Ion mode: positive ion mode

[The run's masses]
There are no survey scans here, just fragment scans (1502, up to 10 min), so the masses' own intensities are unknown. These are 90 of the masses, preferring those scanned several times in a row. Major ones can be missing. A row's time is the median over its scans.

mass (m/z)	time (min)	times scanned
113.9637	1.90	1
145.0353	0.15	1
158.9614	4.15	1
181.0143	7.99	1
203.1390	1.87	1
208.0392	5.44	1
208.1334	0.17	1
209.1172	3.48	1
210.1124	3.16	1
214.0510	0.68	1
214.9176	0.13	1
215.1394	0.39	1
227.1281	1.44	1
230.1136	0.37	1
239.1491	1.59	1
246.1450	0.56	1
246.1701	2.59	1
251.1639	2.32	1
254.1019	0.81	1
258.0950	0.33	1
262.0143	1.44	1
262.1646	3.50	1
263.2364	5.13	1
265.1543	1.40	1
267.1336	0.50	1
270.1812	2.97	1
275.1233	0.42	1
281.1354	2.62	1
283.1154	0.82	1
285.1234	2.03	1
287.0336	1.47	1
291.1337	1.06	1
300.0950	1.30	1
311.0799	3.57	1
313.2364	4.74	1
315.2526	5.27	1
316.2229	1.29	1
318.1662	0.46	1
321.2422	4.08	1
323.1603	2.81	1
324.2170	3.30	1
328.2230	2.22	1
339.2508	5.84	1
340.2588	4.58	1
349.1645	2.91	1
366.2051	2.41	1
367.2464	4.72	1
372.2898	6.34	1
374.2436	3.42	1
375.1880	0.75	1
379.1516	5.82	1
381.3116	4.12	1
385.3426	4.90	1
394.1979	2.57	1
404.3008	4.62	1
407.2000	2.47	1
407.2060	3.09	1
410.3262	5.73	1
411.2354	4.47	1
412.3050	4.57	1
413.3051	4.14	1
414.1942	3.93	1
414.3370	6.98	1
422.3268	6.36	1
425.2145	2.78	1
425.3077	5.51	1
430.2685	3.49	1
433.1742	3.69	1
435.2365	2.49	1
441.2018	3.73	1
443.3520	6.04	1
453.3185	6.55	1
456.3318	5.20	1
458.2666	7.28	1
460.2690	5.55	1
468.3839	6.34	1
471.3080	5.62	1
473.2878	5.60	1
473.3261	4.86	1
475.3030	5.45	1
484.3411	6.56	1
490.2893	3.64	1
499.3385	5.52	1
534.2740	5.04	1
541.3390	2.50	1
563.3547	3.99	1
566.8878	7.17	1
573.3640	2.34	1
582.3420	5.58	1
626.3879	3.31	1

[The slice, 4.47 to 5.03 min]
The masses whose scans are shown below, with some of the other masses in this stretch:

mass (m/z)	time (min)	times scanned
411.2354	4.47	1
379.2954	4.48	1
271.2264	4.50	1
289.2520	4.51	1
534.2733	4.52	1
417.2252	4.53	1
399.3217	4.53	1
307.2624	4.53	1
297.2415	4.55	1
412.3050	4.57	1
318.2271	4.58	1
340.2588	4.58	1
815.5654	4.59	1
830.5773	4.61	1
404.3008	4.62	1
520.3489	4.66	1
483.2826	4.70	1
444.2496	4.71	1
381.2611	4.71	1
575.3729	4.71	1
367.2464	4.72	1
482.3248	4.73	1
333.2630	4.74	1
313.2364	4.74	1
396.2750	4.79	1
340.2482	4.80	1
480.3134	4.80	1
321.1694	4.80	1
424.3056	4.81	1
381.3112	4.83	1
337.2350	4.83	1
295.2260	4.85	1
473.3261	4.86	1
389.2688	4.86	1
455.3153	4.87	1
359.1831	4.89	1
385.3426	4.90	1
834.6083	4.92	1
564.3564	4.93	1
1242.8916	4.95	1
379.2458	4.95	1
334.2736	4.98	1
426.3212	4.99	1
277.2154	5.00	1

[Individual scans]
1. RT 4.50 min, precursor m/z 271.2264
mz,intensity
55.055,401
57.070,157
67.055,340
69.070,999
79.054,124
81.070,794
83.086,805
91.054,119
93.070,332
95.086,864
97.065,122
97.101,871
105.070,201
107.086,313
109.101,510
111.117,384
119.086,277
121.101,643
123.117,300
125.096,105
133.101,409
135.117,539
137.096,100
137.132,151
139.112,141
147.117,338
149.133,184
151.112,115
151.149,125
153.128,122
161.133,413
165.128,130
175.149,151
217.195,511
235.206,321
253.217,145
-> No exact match. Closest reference: 16-hydroxypalmitic acid, O=C(O)CCCCCCCCCCCCCCCO ([M+H]+ 273.2424), shifted by -2.0157 (-H2). So [M+H]+ of C16H30O3. Suggests two fewer hydrogens (one more ring or double bond). The scaffold is a hypothesis.
Annotated peaks:
- 253.217 C16H29O2+ (H2O lost)
- 235.206 C16H27O+ (2 H2O lost)
- 217.195 C16H25+ (3 H2O lost)
- 175.149 C13H19+
- 153.128 C10H17O+
- 149.133 C11H17+
- 147.117 C11H15+
- 139.112 C9H15O+
- 137.132 C10H17+
- 137.096 C9H13O+
- 135.117 C10H15+
- 133.101 C10H13+
- 125.096 C8H13O+
- 123.117 C9H15+
- 121.101 C9H13+
- 119.086 C9H11+
- 111.117 C8H15+
- 109.101 C8H13+
- 107.086 C8H11+
- 105.070 C8H9+
- 97.101 C7H13+
- 97.065 C6H9O+
- 95.086 C7H11+
- 93.070 C7H9+
- 91.054 C7H7+
- 83.086 C6H11+
- 81.070 C6H9+
- 79.054 C6H7+
- 69.070 C5H9+
- 67.055 C5H7+
- 57.070 C4H9+
- 55.055 C4H7+

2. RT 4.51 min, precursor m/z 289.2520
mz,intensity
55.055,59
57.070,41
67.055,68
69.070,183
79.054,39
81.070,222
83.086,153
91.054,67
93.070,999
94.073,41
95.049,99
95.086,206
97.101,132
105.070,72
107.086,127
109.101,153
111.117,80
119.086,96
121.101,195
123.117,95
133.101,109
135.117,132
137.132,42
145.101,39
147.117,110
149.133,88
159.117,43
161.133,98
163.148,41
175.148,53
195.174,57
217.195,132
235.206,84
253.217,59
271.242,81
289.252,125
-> Ion formula C20H33O+; adduct and structure open. (p = 1.00). Likely class: Prenol lipids.
Annotated peaks:
- 289.252 C20H33O+ (precursor)
- 271.242 C20H31+ (H2O lost)
- 235.206 C16H27O+ (C4H6 lost)
- 217.195 C16H25+ (C4H8O lost)
- 195.174 C13H23O+ (C7H10 lost)
- 175.148 C13H19+
- 163.148 C12H19+
- 161.133 C12H17+
- 159.117 C12H15+
- 149.133 C11H17+
- 147.117 C11H15+
- 137.132 C10H17+
- 135.117 C10H15+
- 133.101 C10H13+
- 123.117 C9H15+
- 121.101 C9H13+
- 119.086 C9H11+
- 111.117 C8H15+
- 109.101 C8H13+
- 107.086 C8H11+
- 105.070 C8H9+
- 97.101 C7H13+
- 95.086 C7H11+
- 95.049 C6H7O+
- 93.070 C7H9+
- 91.054 C7H7+
- 83.086 C6H11+
- 81.070 C6H9+
- 69.070 C5H9+
- 67.055 C5H7+
- 57.070 C4H9+
- 55.055 C4H7+

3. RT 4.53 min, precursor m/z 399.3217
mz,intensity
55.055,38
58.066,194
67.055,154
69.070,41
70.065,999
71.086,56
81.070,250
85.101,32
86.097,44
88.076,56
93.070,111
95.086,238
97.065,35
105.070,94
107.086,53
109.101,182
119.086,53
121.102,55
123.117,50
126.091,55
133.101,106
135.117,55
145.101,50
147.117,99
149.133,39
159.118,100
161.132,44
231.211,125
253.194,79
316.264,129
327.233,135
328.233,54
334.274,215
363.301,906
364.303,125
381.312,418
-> Ion C22H43N2O4+, likely [M+H]+ of C22H42N2O4; structure open. (p = 0.92).
Annotated peaks:
- 381.312 C22H41N2O3+ (H2O lost)
- 363.301 C22H39N2O2+ (2 H2O lost)
- 334.274 C21H36NO2+
- 316.264 C21H34NO+
- 253.194 C19H25+
- 161.132 C12H17+
- 159.118 C12H15+
- 147.117 C11H15+
- 145.101 C11H13+
- 135.117 C10H15+
- 133.101 C10H13+
- 126.091 C7H12NO+
- 123.117 C9H15+
- 121.102 C9H13+
- 119.086 C9H11+
- 109.101 C8H13+
- 107.086 C8H11+
- 105.070 C8H9+
- 95.086 C7H11+
- 93.070 C7H9+
- 88.076 C4H10NO+
- 86.097 C5H12N+
- 81.070 C6H9+
- 71.086 C5H11+
- 70.065 C4H8N+
- 69.070 C5H9+
- 67.055 C5H7+
- 58.066 C3H8N+

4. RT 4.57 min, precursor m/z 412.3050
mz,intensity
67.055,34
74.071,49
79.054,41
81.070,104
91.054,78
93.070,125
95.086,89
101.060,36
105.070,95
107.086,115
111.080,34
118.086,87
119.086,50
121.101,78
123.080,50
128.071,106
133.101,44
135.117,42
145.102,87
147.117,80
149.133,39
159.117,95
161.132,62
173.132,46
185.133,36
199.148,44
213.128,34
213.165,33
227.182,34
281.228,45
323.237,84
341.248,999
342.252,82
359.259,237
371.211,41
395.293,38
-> Ion formula C23H42NO5+; adduct and structure open. (p = 1.00). Likely class: Steroids and steroid derivatives.
Annotated peaks:
- 359.259 C23H35O3+ (2 H2O + NH3 lost)
- 341.248 C23H33O2+
- 323.237 C23H31O+
- 281.228 C21H29+
- 199.148 C15H19+
- 173.132 C13H17+
- 161.132 C12H17+
- 159.117 C12H15+
- 147.117 C11H15+
- 145.102 C11H13+
- 135.117 C10H15+
- 133.101 C10H13+
- 123.080 C8H11O+
- 121.101 C9H13+
- 119.086 C9H11+
- 107.086 C8H11+
- 105.070 C8H9+
- 95.086 C7H11+
- 93.070 C7H9+
- 91.054 C7H7+
- 81.070 C6H9+
- 79.054 C6H7+

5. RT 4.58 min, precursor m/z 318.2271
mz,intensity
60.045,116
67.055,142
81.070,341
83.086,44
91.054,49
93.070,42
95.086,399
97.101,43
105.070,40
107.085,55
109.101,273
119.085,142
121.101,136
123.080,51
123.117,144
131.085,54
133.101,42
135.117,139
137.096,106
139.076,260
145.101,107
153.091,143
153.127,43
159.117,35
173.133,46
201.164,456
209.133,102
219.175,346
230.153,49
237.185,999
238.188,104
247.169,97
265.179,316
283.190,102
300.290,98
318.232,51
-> Ion C16H32NO5+, likely [M+NH4]+ of C16H28O5; structure open. (p = 0.97).
Annotated peaks:
- 283.190 C16H27O4+ (H2O + NH3 lost)
- 265.179 C16H25O3+ (2 H2O + NH3 lost)
- 247.169 C16H23O2+
- 237.185 C15H25O2+
- 230.153 C15H20NO+
- 219.175 C15H23O+
- 201.164 C15H21+
- 173.133 C13H17+
- 153.127 C10H17O+
- 153.091 C9H13O2+
- 145.101 C11H13+
- 139.076 C8H11O2+
- 137.096 C9H13O+
- 135.117 C10H15+
- 133.101 C10H13+
- 131.085 C10H11+
- 123.117 C9H15+
- 123.080 C8H11O+
- 121.101 C9H13+
- 119.085 C9H11+
- 109.101 C8H13+
- 107.085 C8H11+
- 105.070 C8H9+
- 97.101 C7H13+
- 95.086 C7H11+
- 93.070 C7H9+
- 91.054 C7H7+
- 83.086 C6H11+
- 81.070 C6H9+
- 67.055 C5H7+

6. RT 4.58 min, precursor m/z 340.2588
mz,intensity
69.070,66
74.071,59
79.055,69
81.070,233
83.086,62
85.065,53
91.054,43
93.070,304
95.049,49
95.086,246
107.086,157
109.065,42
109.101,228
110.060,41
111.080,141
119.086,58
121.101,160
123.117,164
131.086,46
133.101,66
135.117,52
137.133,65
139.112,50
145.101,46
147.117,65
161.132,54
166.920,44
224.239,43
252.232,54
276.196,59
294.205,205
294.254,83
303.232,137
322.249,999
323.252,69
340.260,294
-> Ion C18H34N3O3+, likely [M+H]+ of C18H33N3O3; structure open. (p = 0.93).
Annotated peaks:
- 340.260 C18H34N3O3+ (precursor)
- 322.249 C18H32N3O2+ (H2O lost)
- 303.232 C18H29N3O+•
- 294.254 C17H32N3O+ (CH2O2 lost)
- 276.196 C17H26NO2+
- 252.232 C16H30NO+ (C2H4N2O2 lost)
- 161.132 C12H17+
- 147.117 C11H15+
- 145.101 C11H13+
- 139.112 C9H15O+
- 137.133 C10H17+
- 135.117 C10H15+
- 133.101 C10H13+
- 131.086 C10H11+
- 123.117 C9H15+
- 121.101 C9H13+
- 119.086 C9H11+
- 111.080 C7H11O+
- 110.060 C6H8NO+
- 109.101 C8H13+
- 109.065 C7H9O+
- 107.086 C8H11+
- 95.086 C7H11+
- 95.049 C6H7O+
- 93.070 C7H9+
- 91.054 C7H7+
- 85.065 C5H9O+
- 83.086 C6H11+
- 81.070 C6H9+
- 79.055 C6H7+
- 69.070 C5H9+

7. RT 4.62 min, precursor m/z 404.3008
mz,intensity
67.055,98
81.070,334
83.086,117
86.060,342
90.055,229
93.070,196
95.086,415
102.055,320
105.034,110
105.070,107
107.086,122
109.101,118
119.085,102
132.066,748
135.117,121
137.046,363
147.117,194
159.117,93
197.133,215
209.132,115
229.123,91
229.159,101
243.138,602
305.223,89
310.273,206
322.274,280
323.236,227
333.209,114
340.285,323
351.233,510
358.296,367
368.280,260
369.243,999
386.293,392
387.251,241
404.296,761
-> Precursor loses 2 H2O to 368.280, CH2O2 to 358.296, CH2O2 + H2O to 340.285. Low-mass fragments fit 159.117 C12H15+, 147.117 C11H15+, 135.117 C10H15+, 132.066 C5H10NO3+, 119.085 C9H11+, 109.101 C8H13+, 107.086 C8H11+, 105.070 C8H9+, 102.055 C4H8NO2+, 95.086 C7H11+, 93.070 C7H9+, 90.055 C3H8NO2+, 86.060 C4H8NO+, 83.086 C6H11+, 81.070 C6H9+, 67.055 C5H7+.

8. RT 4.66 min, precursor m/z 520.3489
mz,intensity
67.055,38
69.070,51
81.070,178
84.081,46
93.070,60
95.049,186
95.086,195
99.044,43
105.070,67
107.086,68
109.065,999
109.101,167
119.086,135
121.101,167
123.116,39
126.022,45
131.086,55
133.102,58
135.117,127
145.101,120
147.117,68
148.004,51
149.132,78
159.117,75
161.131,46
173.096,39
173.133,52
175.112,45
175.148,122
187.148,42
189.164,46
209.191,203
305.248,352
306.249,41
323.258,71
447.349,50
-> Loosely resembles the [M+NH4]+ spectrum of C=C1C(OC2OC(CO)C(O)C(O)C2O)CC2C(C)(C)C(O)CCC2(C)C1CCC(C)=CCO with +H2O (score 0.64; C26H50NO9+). Candidate ion formulas, none certain: C26H50NO9+ 0.55. Assuming C26H50NO9+: fragments: 323.258 C20H35O3+, 209.191 C14H25O+, 189.164 C14H21+, 187.148 C14H19+, 175.148 C13H19+, 175.112 C12H15O+, 173.133 C13H17+, 159.117 C12H15+, 149.132 C11H17+, 147.117 C11H15+, 145.101 C11H13+, 135.117 C10H15+, 133.102 C10H13+, 131.086 C10H11+, 121.101 C9H13+, 119.086 C9H11+, 109.101 C8H13+, 109.065 C7H9O+, 107.086 C8H11+, 105.070 C8H9+, 99.044 C5H7O2+, 95.086 C7H11+, 95.049 C6H7O+, 93.070 C7H9+, 81.070 C6H9+, 69.070 C5H9+.

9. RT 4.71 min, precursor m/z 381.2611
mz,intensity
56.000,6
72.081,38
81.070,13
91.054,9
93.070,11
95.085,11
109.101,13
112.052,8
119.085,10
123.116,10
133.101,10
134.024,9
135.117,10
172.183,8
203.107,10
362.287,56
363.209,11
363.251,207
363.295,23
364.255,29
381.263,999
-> Ion formula C20H38NaO5+; adduct and structure open. (p = 0.93).
Annotated peaks:
- 381.263 C20H38NaO5+ (precursor)
- 363.251 C20H36NaO4+ (H2O lost)
- 135.117 C10H15+
- 133.101 C10H13+
- 123.116 C9H15+
- 119.085 C9H11+
- 109.101 C8H13+
- 95.085 C7H11+
- 93.070 C7H9+
- 91.054 C7H7+
- 81.070 C6H9+

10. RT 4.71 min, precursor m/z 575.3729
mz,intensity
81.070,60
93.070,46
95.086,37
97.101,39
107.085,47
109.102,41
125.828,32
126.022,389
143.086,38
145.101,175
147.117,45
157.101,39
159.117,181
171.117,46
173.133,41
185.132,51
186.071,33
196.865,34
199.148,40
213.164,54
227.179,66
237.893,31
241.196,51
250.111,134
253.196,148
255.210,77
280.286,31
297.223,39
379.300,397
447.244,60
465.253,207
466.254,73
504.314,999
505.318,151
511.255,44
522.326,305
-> Ion C29H55N2O7S+, likely [M+NH4]+ of C29H51NO7S; structure open. (p = 0.95).
Possible structures for C29H51NO7S [M+NH4]+ (probability):
- CC(CCCC(C)C1CCC2C3C(O)CC4CC(O)CCC4(C)C3CC(O)C12C)C(=O)NCCS(=O)(=O)O (0.48)
- CC(CCCC(C)C1CCC2C3C(O)CC4CC(O)CC(O)C4(C)C3CCC12C)C(=O)NCCS(=O)(=O)O (0.04)
- other (0.48)
Annotated peaks:
- 522.326 C29H48NO5S+ (2 H2O + NH3 lost)
- 504.314 C29H46NO4S+
- 447.244 C22H39O7S+
- 255.210 C19H27+
- 253.196 C19H25+
- 250.111 C10H20NO4S+
- 241.196 C18H25+
- 227.179 C17H23+
- 213.164 C16H21+
- 185.132 C14H17+
- 173.133 C13H17+
- 171.117 C13H15+
- 159.117 C12H15+
- 147.117 C11H15+
- 145.101 C11H13+
- 126.022 C2H8NO3S+
- 109.102 C8H13+
- 107.085 C8H11+
- 93.070 C7H9+
- 81.070 C6H9+

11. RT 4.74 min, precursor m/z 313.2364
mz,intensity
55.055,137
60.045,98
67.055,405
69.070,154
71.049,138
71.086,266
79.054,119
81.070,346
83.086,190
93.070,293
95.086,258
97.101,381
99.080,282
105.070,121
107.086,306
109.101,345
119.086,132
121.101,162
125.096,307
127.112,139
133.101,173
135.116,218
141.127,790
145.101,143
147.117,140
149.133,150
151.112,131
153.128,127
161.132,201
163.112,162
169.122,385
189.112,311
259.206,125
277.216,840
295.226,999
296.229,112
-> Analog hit: FA 18:2;O3 | [M+H-H2O]+ | delta +2.0157 | +H2. That gives C18H33O4+. The scaffold is a hypothesis.
Annotated peaks:
- 295.226 C18H31O3+ (H2O lost)
- 277.216 C18H29O2+ (2 H2O lost)
- 259.206 C18H27O+ (3 H2O lost)
- 163.112 C11H15O+
- 161.132 C12H17+
- 153.128 C10H17O+
- 151.112 C10H15O+
- 149.133 C11H17+
- 147.117 C11H15+
- 145.101 C11H13+
- 135.116 C10H15+
- 133.101 C10H13+
- 127.112 C8H15O+
- 125.096 C8H13O+
- 121.101 C9H13+
- 119.086 C9H11+
- 109.101 C8H13+
- 107.086 C8H11+
- 105.070 C8H9+
- 99.080 C6H11O+
- 97.101 C7H13+
- 95.086 C7H11+
- 93.070 C7H9+
- 83.086 C6H11+
- 81.070 C6H9+
- 79.054 C6H7+
- 71.086 C5H11+
- 69.070 C5H9+
- 67.055 C5H7+
- 55.055 C4H7+

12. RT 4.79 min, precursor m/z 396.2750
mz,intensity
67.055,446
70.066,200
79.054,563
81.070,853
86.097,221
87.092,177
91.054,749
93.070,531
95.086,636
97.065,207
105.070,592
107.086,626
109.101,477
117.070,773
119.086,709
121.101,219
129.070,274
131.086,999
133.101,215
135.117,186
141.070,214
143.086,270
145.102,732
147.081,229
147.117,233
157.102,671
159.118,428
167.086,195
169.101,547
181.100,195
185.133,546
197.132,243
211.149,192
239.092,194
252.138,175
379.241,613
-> Ion formula C22H38NO5+; adduct and structure open. (p = 1.00).
Annotated peaks:
- 239.092 C12H15O5+
- 211.149 C16H19+
- 197.132 C15H17+
- 185.133 C14H17+
- 169.101 C13H13+
- 167.086 C13H11+
- 159.118 C12H15+
- 157.102 C12H13+
- 147.117 C11H15+
- 147.081 C10H11O+
- 145.102 C11H13+
- 143.086 C11H11+
- 141.070 C11H9+
- 135.117 C10H15+
- 133.101 C10H13+
- 131.086 C10H11+
- 129.070 C10H9+
- 121.101 C9H13+
- 119.086 C9H11+
- 117.070 C9H9+
- 109.101 C8H13+
- 107.086 C8H11+
- 105.070 C8H9+
- 97.065 C6H9O+
- 95.086 C7H11+
- 93.070 C7H9+
- 91.054 C7H7+
- 81.070 C6H9+
- 79.054 C6H7+
- 67.055 C5H7+

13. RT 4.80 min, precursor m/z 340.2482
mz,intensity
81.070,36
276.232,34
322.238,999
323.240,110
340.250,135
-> Ion C19H34NO4+, likely [M+H]+ of C19H33NO4; structure open. (p = 0.89).
Annotated peaks:
- 340.250 C19H34NO4+ (precursor)
- 322.238 C19H32NO3+ (H2O lost)

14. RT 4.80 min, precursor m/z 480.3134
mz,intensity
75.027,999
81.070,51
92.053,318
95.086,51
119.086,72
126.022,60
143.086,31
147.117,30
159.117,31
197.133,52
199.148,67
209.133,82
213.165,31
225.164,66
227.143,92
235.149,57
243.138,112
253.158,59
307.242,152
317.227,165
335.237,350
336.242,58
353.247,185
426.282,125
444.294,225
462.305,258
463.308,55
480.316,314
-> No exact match. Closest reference: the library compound, CSCCNC1CCC2(C)C(C1)CC(O)C1C2CC(O)C2(C)C(C(C)CCC(=O)O)CCC12 ([M+H]+ 482.3299), shifted by -2.0157 (-H2). Formula C27H45NO4S, [M+H]+. The link is tentative.
Annotated peaks:
- 480.316 C27H46NO4S+ (precursor)
- 462.305 C27H44NO3S+ (H2O lost)
- 444.294 C27H42NO2S+ (2 H2O lost)
- 353.247 C24H33O2+
- 335.237 C24H31O+
- 317.227 C24H29+
- 243.138 C16H19O2+
- 227.143 C16H19O+
- 225.164 C17H21+
- 213.165 C16H21+
- 209.133 C16H17+
- 199.148 C15H19+
- 197.133 C15H17+
- 159.117 C12H15+
- 147.117 C11H15+
- 143.086 C11H11+
- 119.086 C9H11+
- 95.086 C7H11+
- 92.053 C3H10NS+
- 81.070 C6H9+
- 75.027 C3H7S+

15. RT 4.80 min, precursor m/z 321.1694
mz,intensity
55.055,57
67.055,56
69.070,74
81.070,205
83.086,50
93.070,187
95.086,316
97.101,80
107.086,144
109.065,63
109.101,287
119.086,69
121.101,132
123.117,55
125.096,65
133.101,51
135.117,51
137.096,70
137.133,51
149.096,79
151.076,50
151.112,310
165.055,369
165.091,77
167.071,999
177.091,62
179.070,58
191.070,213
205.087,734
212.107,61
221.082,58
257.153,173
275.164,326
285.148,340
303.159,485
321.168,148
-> Ion formula C18H25O5+; adduct and structure open. (p = 0.93).
Annotated peaks:
- 321.168 C18H25O5+ (precursor)
- 303.159 C18H23O4+ (H2O lost)
- 285.148 C18H21O3+ (2 H2O lost)
- 275.164 C17H23O3+ (CH2O2 lost)
- 257.153 C17H21O2+ (CH2O2 + H2O lost)
- 221.082 C12H13O4+
- 205.087 C12H13O3+
- 191.070 C11H11O3+
- 179.070 C10H11O3+
- 177.091 C11H13O2+
- 167.071 C9H11O3+
- 165.091 C10H13O2+
- 165.055 C9H9O3+
- 151.112 C10H15O+
- 151.076 C9H11O2+
- 149.096 C10H13O+
- 137.133 C10H17+
- 137.096 C9H13O+
- 135.117 C10H15+
- 133.101 C10H13+
- 125.096 C8H13O+
- 123.117 C9H15+
- 121.101 C9H13+
- 119.086 C9H11+
- 109.101 C8H13+
- 109.065 C7H9O+
- 107.086 C8H11+
- 97.101 C7H13+
- 95.086 C7H11+
- 93.070 C7H9+
- 83.086 C6H11+
- 81.070 C6H9+
- 69.070 C5H9+
- 67.055 C5H7+
- 55.055 C4H7+

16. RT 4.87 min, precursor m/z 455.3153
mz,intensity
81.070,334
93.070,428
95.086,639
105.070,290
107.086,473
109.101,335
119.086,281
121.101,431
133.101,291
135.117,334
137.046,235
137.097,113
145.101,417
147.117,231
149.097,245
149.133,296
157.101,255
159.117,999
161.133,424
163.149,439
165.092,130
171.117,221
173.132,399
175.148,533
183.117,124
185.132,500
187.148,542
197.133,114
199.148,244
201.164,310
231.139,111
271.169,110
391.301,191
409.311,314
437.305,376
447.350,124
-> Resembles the [M+H-H2O]+ spectrum of Asiatic Acid (CC1CCC2(C(=O)O)CCC3(C)C(=CCC4C5(C)CC(O)C(O)C(C)(CO)C5CCC43C)C2C1C, m/z 471.3469); the precursor differs by -CH4. That gives C29H43O4+. The link is tentative.
Annotated peaks:
- 437.305 C29H41O3+ (H2O lost)
- 409.311 C28H41O2+ (CH2O2 lost)
- 391.301 C28H39O+ (CH2O2 + H2O lost)
- 231.139 C15H19O2+
- 201.164 C15H21+
- 199.148 C15H19+
- 197.133 C15H17+
- 187.148 C14H19+
- 185.132 C14H17+
- 183.117 C14H15+
- 175.148 C13H19+
- 173.132 C13H17+
- 171.117 C13H15+
- 163.149 C12H19+
- 161.133 C12H17+
- 159.117 C12H15+
- 157.101 C12H13+
- 149.133 C11H17+
- 147.117 C11H15+
- 145.101 C11H13+
- 135.117 C10H15+
- 133.101 C10H13+
- 121.101 C9H13+
- 119.086 C9H11+
- 109.101 C8H13+
- 107.086 C8H11+
- 105.070 C8H9+
- 95.086 C7H11+
- 93.070 C7H9+
- 81.070 C6H9+

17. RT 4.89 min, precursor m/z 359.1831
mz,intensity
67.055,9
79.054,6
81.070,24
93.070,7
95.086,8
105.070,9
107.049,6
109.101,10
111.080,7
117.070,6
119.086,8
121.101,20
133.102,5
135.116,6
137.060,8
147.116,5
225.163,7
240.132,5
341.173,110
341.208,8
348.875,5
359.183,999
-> Ion C19H28NaO5+, likely [M+Na]+ of C19H28O5; structure open. (p = 0.93).
Annotated peaks:
- 359.183 C19H28NaO5+ (precursor)
- 341.173 C19H26NaO4+ (H2O lost)
- 225.163 C17H21+
- 147.116 C11H15+
- 137.060 C8H9O2+
- 135.116 C10H15+
- 133.102 C10H13+
- 121.101 C9H13+
- 119.086 C9H11+
- 117.070 C9H9+
- 111.080 C7H11O+
- 109.101 C8H13+
- 107.049 C7H7O+
- 105.070 C8H9+
- 95.086 C7H11+
- 93.070 C7H9+
- 81.070 C6H9+
- 79.054 C6H7+
- 67.055 C5H7+

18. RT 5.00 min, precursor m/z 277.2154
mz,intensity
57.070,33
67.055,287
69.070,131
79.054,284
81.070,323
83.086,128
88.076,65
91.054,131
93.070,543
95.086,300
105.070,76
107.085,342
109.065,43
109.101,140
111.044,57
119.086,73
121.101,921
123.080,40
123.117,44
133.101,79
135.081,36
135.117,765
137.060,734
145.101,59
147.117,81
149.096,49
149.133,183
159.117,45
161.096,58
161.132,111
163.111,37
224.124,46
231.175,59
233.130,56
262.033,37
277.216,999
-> [M+H-H2O]+ of FA 18:3;O, C18H30O3; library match, given at the level the spectrum supports. (fatty acid).
Annotated peaks:
- 277.216 C18H29O2+ (precursor)
- 161.132 C12H17+
- 159.117 C12H15+
- 149.133 C11H17+
- 149.096 C10H13O+
- 147.117 C11H15+
- 145.101 C11H13+
- 137.060 C8H9O2+
- 135.117 C10H15+
- 135.081 C9H11O+
- 133.101 C10H13+
- 123.117 C9H15+
- 123.080 C8H11O+
- 121.101 C9H13+
- 119.086 C9H11+
- 109.101 C8H13+
- 107.085 C8H11+
- 105.070 C8H9+
- 95.086 C7H11+
- 93.070 C7H9+
- 91.054 C7H7+
- 83.086 C6H11+
- 81.070 C6H9+
- 79.054 C6H7+
- 69.070 C5H9+
- 67.055 C5H7+
- 57.070 C4H9+

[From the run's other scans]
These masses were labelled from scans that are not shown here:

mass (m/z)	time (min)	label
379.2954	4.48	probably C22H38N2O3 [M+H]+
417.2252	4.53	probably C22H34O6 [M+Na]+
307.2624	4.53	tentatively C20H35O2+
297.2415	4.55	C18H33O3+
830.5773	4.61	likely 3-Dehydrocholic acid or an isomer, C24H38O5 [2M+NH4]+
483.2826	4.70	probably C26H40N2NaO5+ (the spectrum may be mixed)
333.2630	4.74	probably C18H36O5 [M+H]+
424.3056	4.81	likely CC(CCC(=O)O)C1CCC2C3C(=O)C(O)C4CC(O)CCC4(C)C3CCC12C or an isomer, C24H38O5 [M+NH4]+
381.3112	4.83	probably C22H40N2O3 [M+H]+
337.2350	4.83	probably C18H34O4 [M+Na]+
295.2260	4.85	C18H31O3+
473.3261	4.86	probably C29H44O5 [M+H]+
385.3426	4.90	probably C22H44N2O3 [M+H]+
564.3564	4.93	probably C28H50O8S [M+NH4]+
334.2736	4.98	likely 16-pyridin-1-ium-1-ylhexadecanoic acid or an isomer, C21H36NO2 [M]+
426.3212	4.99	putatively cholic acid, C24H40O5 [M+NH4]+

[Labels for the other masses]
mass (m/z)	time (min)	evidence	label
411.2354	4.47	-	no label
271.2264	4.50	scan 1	probably C16H30O3 [M+H]+
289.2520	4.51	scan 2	C20H33O+
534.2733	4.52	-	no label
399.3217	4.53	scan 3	probably C22H42N2O4 [M+H]+
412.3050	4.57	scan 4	C23H42NO5+
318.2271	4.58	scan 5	probably C16H28O5 [M+NH4]+
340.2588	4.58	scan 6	probably C18H33N3O3 [M+H]+
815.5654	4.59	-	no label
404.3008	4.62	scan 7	no label
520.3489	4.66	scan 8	no label
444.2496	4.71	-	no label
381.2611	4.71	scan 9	C20H38NaO5+
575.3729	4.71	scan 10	probably C29H51NO7S [M+NH4]+
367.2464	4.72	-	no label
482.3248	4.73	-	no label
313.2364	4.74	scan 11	C18H33O4+
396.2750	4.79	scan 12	C22H38NO5+
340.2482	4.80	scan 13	probably C19H33NO4 [M+H]+
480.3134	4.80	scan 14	probably C27H45NO4S [M+H]+
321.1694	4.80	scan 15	C18H25O5+
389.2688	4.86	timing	probably [M+H-H2O]+ of the molecule that gives 424.3056 (C24H38O5)
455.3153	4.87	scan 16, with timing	probably [M+H-H2O]+ of the molecule that gives 473.3261 (C29H44O5)
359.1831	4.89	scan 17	probably C19H28O5 [M+Na]+
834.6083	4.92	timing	probably [2M+NH4]+ of the molecule that gives 426.3212 (putatively cholic acid)
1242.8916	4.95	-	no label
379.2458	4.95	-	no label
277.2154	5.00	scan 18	putatively FA 18:3;O, C18H30O3 [M+H-H2O]+

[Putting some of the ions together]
- At 4.81 min, 2 masses probably come from one molecule, likely CC(CCC(=O)O)C1CCC2C3C(=O)C(O)C4CC(O)CCC4(C)C3CCC12C or an isomer (C24H38O5): 424.3056 [M+NH4]+ and 389.2688 [M+H-H2O]+.
- At 4.86 min, 2 masses probably come from one molecule, C29H44O5: 473.3261 [M+H]+ and 455.3153 [M+H-H2O]+.
- At 4.99 min, 2 masses probably come from one molecule, putatively cholic acid (C24H40O5): 426.3212 [M+NH4]+ and 834.6083 [2M+NH4]+.